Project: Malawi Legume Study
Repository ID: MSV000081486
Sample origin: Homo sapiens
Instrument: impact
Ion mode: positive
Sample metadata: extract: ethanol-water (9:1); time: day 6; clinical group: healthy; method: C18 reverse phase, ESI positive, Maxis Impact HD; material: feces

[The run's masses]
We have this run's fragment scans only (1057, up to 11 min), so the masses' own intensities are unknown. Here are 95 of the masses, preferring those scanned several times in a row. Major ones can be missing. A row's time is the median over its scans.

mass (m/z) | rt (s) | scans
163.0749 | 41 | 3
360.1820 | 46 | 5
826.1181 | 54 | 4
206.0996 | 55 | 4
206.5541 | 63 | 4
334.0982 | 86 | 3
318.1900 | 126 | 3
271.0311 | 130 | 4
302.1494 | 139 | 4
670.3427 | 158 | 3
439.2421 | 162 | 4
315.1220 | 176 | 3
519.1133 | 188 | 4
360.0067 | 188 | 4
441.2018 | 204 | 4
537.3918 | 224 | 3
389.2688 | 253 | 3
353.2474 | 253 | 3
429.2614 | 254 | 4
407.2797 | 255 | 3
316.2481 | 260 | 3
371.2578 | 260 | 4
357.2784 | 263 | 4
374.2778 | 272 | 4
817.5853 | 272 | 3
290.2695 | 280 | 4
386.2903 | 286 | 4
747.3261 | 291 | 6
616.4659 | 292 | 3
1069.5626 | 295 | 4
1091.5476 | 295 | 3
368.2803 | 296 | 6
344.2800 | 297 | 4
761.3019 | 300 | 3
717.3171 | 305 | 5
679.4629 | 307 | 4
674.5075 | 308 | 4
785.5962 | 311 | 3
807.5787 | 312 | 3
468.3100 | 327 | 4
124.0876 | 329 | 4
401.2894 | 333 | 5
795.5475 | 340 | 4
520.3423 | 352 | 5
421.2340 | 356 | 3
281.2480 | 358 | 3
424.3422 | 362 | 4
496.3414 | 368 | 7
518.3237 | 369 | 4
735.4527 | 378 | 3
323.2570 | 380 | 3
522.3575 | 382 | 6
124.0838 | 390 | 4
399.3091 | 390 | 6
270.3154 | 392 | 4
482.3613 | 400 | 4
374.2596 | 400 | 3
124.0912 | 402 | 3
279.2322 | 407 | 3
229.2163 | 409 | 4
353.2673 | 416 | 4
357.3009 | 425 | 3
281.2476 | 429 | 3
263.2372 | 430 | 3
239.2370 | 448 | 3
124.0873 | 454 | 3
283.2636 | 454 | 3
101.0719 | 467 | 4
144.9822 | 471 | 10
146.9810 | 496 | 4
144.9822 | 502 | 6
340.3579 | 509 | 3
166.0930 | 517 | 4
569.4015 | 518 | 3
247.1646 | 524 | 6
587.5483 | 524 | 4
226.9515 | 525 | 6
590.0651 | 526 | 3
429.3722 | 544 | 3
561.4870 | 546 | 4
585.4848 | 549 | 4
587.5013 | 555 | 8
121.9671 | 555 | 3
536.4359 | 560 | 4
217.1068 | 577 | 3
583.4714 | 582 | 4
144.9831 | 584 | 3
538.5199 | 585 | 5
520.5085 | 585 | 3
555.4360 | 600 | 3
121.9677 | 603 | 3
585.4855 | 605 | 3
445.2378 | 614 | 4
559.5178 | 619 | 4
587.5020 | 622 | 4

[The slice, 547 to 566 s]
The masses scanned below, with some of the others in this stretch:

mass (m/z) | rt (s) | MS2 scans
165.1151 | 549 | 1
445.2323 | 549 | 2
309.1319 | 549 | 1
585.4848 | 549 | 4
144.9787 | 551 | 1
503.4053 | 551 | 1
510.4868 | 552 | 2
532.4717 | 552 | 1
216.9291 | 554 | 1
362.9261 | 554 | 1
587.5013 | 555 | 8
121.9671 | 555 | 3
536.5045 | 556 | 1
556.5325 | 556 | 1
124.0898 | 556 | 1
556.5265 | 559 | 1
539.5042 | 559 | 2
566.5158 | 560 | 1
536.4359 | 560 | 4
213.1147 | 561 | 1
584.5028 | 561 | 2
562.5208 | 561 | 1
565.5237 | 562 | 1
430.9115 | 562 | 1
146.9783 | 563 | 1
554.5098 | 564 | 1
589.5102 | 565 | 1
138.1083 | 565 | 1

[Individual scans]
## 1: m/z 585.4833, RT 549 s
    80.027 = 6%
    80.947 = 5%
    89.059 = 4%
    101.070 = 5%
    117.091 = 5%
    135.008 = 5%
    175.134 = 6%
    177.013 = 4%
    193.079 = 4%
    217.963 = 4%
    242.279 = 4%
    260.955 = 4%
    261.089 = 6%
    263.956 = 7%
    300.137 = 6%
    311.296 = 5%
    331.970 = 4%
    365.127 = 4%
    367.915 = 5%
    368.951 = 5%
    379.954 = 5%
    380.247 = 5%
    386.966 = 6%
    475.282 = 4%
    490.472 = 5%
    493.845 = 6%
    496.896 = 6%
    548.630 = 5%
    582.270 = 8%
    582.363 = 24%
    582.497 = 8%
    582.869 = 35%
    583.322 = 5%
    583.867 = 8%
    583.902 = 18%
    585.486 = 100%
Tentative composition C38H65O4+. A better scan would help confirm this.

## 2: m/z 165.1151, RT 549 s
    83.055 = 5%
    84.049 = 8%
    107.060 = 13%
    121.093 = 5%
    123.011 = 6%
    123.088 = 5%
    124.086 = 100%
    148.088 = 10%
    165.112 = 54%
Tentative composition C8H13N4+. A better scan would help confirm this.
Annotated peaks:
  107.060: C6H7N2+ (C2H6N2 lost)
  124.086: C6H10N3+ (C2H3N lost)
  148.088: C8H10N3+ (NH3 lost)
  165.112: C8H13N4+ precursor

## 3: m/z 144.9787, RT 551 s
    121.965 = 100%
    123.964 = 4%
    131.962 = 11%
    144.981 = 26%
Likely inorganic or metal-containing ion.

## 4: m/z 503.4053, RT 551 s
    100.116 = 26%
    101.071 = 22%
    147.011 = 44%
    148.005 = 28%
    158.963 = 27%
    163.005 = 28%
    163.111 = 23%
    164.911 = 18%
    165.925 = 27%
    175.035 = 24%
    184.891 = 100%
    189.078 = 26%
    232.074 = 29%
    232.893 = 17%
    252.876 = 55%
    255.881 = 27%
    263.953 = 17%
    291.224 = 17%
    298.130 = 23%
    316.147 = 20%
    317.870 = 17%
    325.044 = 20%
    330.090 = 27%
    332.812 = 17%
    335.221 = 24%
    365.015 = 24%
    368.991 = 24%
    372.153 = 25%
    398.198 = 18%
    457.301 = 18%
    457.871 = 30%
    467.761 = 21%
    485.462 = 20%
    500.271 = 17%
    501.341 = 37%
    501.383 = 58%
Tentative composition C30H56NaO4+. This ion alone may not settle the call.

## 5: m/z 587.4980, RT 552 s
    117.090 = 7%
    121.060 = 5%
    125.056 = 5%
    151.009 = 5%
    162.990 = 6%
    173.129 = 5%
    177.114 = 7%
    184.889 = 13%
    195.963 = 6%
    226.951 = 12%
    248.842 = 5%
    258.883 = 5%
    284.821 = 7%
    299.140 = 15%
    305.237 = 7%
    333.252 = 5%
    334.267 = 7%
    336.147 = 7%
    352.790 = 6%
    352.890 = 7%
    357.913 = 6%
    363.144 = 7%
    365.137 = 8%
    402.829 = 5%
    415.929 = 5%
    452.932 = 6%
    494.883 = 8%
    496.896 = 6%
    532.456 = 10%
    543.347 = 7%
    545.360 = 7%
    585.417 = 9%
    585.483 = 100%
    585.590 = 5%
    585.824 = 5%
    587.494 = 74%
Tentative composition C36H68NaO4+. A better scan would help confirm this.

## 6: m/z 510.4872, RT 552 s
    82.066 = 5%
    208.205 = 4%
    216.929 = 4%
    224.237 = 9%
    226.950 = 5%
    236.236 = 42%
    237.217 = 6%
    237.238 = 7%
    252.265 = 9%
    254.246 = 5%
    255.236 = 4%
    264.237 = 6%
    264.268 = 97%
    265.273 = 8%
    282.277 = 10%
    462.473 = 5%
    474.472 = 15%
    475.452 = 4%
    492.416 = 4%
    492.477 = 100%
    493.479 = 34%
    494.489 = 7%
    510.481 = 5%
Cer 32:1;O2, C32H63NO3, [M+H]+; ceramide by its class-specific fragments.
Annotated peaks:
  82.066: C5H8N+
  208.205: C14H26N+
  224.237: C15H30N+
  236.236: C16H30N+
  254.246: C16H32NO+
  264.268: C18H34N+
  282.277: C18H36NO+
  475.452: C32H59O2+ (H2O + NH3 lost)
  492.477: C32H62NO2+ (H2O lost)

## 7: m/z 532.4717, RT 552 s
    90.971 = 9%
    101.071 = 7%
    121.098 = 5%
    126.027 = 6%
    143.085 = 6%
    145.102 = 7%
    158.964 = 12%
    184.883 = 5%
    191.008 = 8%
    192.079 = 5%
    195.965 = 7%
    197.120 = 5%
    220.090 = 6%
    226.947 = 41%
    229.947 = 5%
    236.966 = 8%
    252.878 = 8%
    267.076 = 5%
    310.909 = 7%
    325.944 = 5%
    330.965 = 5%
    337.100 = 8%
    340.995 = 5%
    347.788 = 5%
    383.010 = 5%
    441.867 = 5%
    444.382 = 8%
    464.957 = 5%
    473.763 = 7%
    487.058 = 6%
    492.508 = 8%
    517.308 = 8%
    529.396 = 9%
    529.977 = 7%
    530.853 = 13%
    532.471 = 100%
Elutes with scan 6, and the two masses fit one molecule, C32H63NO3, as [M+H]+ there and [M+Na]+ here. That would make the ion C32H63NNaO3+.

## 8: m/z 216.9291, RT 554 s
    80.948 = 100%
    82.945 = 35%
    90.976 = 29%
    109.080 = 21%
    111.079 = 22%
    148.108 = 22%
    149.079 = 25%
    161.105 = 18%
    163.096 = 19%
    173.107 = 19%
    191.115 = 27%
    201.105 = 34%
Likely inorganic or metal-containing ion. A better scan would help confirm this.

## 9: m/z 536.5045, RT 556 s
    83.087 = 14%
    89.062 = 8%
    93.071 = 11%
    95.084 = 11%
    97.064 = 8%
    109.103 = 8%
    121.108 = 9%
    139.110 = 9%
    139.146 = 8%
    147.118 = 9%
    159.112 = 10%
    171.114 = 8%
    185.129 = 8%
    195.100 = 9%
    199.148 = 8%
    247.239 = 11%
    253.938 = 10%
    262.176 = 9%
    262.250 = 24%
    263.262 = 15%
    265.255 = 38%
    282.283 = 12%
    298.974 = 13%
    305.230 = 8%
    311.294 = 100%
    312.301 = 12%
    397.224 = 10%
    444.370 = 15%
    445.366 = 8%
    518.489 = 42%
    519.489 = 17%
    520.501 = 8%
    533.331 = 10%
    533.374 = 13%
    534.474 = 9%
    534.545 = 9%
Tentative composition C34H66NO3+.

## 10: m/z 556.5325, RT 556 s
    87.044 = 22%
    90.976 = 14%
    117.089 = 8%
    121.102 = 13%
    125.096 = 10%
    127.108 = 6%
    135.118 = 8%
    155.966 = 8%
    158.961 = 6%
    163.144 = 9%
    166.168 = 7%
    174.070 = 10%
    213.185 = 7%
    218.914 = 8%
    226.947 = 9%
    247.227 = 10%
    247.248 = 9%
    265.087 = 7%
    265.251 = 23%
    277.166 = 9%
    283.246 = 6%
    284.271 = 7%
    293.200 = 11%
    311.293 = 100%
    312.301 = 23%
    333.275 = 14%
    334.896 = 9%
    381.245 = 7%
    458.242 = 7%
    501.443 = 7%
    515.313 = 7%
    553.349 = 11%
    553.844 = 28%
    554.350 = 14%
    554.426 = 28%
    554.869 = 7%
Tentative composition C34H70NO4+.
Annotated peaks:
  87.044: C4H7O2+
  121.102: C9H13+
  125.096: C8H13O+
  135.118: C10H15+
  213.185: C13H25O2+
  247.227: C14H31O3+
  265.251: C18H33O+
  311.293: C20H39O2+
Ranked candidates for C34H66O4 [M+NH4]+:
  FAHFA 34:0, CCCCCCCCCCCCCCCC(=O)OC(CCCCCCCCC)CCCCCCCC(=O)O 0.07
  9-octanoyloxyoctadecyl octanoate, CCCCCCCCCC(CCCCCCCCOC(=O)CCCCCCC)OC(=O)CCCCCCC 0.05
  10-octanoyloxyoctadecyl octanoate, CCCCCCCCC(CCCCCCCCCOC(=O)CCCCCCC)OC(=O)CCCCCCC 0.05
  none of these 0.83

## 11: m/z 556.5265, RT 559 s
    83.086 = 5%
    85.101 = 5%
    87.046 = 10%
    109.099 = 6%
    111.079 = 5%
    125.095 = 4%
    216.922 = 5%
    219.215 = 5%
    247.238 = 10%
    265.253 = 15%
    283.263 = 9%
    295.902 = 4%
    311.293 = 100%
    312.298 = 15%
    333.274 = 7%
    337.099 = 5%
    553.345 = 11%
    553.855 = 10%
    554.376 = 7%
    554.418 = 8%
Tentative composition C34H70NO4+. A better scan would help confirm this.
Annotated peaks:
  83.086: C6H11+
  85.101: C6H13+
  111.079: C7H11O+
  125.095: C8H13O+
  265.253: C18H33O+
  283.263: C18H35O2+
  311.293: C20H39O2+

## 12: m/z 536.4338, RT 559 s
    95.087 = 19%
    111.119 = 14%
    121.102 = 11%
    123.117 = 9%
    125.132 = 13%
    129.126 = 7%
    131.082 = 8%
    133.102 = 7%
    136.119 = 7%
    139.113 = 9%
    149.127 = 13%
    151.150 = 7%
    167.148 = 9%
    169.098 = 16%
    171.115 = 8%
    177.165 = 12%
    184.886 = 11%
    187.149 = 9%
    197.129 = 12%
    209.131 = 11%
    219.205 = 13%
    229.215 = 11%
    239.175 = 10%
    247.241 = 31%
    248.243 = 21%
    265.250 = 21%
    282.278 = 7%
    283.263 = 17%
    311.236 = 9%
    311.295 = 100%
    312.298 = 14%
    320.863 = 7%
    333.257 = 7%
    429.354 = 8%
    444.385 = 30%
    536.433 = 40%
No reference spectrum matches. Formula: undetermined. Fragments with one fitting formula: 149.127 C6H17N2O2+, 139.113 C9H15O+, 133.102 C10H13+, 125.132 C9H17+, 121.102 C9H13+, 95.087 C7H11+.

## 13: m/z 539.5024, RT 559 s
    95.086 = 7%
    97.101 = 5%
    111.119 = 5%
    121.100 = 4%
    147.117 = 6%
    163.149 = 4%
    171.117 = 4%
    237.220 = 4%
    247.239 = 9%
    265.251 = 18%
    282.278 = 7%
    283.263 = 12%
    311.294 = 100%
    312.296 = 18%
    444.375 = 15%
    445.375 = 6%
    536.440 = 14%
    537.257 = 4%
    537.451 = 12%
The ion is C34H67O4+.
Annotated peaks:
  95.086: C7H11+
  97.101: C7H13+
  121.100: C9H13+
  147.117: C11H15+
  163.149: C12H19+
  171.117: C13H15+
  237.220: C16H29O+
  265.251: C18H33O+
  283.263: C18H35O2+
  311.294: C20H39O2+

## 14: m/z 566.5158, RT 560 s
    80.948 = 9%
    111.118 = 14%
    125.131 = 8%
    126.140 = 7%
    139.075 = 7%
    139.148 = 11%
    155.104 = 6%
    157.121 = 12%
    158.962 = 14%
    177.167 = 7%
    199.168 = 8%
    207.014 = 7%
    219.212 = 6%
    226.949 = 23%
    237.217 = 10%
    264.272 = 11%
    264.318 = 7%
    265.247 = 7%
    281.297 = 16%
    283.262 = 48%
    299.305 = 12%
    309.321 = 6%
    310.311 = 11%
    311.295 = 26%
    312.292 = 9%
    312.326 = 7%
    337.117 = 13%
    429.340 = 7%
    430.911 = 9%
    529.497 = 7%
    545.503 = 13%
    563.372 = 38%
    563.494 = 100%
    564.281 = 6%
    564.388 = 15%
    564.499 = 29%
Tentative composition C35H68NO4+. A better scan would help confirm this.

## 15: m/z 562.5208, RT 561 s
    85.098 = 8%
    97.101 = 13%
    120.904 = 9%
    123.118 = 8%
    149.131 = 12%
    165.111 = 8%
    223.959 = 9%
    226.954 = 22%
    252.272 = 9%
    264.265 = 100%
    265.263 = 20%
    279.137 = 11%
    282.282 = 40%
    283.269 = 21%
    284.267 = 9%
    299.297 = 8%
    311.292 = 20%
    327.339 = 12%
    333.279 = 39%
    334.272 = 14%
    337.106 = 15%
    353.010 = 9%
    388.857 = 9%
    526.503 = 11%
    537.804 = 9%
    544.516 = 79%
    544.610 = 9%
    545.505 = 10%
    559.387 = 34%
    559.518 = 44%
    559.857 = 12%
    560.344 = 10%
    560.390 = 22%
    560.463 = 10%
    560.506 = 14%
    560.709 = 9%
The fragments point to ceramide: Cer 18:1;O2/18:2, C36H67NO3, [M+H]+.
Annotated peaks:
  97.101: C7H13+
  123.118: C9H15+
  299.297: C19H39O2+
  311.292: C20H39O2+
  333.279: C22H37O2+
  334.272: C21H36NO2+

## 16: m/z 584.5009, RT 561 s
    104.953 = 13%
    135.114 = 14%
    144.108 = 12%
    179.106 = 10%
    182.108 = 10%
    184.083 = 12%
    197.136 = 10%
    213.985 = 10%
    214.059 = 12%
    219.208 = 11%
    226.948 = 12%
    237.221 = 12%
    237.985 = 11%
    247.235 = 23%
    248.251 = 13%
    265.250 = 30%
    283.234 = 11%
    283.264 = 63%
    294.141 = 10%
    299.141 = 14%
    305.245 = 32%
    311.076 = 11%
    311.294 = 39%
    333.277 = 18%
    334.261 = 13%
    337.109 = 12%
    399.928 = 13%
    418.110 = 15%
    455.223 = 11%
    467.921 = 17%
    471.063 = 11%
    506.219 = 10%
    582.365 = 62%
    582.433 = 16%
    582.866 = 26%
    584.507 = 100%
Elutes with scan 15, and the two masses fit one molecule, C36H67NO3, as [M+H]+ there and [M+Na]+ here. So this ion is probably C36H67NNaO3+.

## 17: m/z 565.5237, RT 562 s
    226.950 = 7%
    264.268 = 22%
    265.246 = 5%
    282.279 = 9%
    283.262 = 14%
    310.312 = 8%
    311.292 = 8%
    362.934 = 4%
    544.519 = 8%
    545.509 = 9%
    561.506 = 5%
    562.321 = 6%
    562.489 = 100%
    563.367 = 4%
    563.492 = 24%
Tentative composition C36H69O4+. Some main peaks are unassigned, so the spectrum may be mixed.

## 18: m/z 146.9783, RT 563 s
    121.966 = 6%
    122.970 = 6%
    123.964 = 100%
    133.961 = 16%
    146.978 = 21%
Likely inorganic or metal-containing ion.

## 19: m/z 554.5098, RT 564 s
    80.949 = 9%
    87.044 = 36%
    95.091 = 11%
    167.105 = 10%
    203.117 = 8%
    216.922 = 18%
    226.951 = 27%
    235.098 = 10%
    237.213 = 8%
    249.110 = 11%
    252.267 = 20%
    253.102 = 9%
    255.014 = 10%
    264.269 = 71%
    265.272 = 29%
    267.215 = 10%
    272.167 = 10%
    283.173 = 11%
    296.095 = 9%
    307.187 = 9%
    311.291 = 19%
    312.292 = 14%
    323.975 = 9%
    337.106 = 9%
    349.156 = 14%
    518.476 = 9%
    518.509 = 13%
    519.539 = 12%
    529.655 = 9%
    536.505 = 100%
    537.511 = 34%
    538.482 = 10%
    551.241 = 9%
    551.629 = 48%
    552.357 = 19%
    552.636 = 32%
Likely formula C34H67NO4 ([M+H]+, ion C34H68NO4+). A better scan would help confirm this.
Annotated peaks:
  87.044: C4H7O2+
  167.105: C10H15O2+
  252.267: C17H34N+
  264.269: C18H34N+
  311.291: C20H39O2+
  312.292: C19H38NO2+
  536.505: C34H66NO3+ (H2O lost)
  538.482: C33H64NO4+ (CH4 lost)

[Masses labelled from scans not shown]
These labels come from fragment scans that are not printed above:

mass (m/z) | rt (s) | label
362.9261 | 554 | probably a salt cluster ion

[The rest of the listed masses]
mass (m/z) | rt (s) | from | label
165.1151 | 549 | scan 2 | tentatively C8H13N4+
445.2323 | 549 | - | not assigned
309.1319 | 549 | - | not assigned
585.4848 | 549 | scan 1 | tentatively C38H65O4+
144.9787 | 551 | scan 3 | probably an inorganic or metal-containing ion
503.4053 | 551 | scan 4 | tentatively C30H56NaO4+
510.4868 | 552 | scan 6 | Cer 32:1;O2, C32H63NO3 [M+H]+
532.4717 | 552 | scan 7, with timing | probably [M+Na]+ of the molecule that gives 510.4868 (Cer 32:1;O2)
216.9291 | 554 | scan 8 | probably an inorganic or metal-containing ion
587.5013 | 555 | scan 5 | tentatively C36H68NaO4+
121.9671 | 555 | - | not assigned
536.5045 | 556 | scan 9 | tentatively C34H66NO3+
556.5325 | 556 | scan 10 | tentatively C34H70NO4+
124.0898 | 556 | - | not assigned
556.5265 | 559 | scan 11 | tentatively C34H70NO4+
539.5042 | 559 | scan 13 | C34H67O4+
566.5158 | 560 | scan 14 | tentatively C35H68NO4+
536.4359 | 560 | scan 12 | not assigned
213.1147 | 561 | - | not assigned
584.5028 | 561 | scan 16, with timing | probably [M+Na]+ of the molecule that gives 562.5208 (Cer 18:1;O2/18:2)
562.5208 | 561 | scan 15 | Cer 18:1;O2/18:2, C36H67NO3 [M+H]+
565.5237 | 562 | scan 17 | tentatively C36H69O4+ (the spectrum may be mixed)
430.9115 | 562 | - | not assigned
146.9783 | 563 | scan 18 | probably an inorganic or metal-containing ion
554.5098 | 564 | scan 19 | probably C34H67NO4 [M+H]+
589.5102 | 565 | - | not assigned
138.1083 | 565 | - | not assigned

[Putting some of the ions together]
- At 552 s, 2 masses probably come from one molecule, Cer 32:1;O2 (C32H63NO3): 510.4868 [M+H]+ and 532.4717 [M+Na]+.
- At 561 s, 2 masses probably come from one molecule, Cer 18:1;O2/18:2 (C36H67NO3): 562.5208 [M+H]+ and 584.5028 [M+Na]+.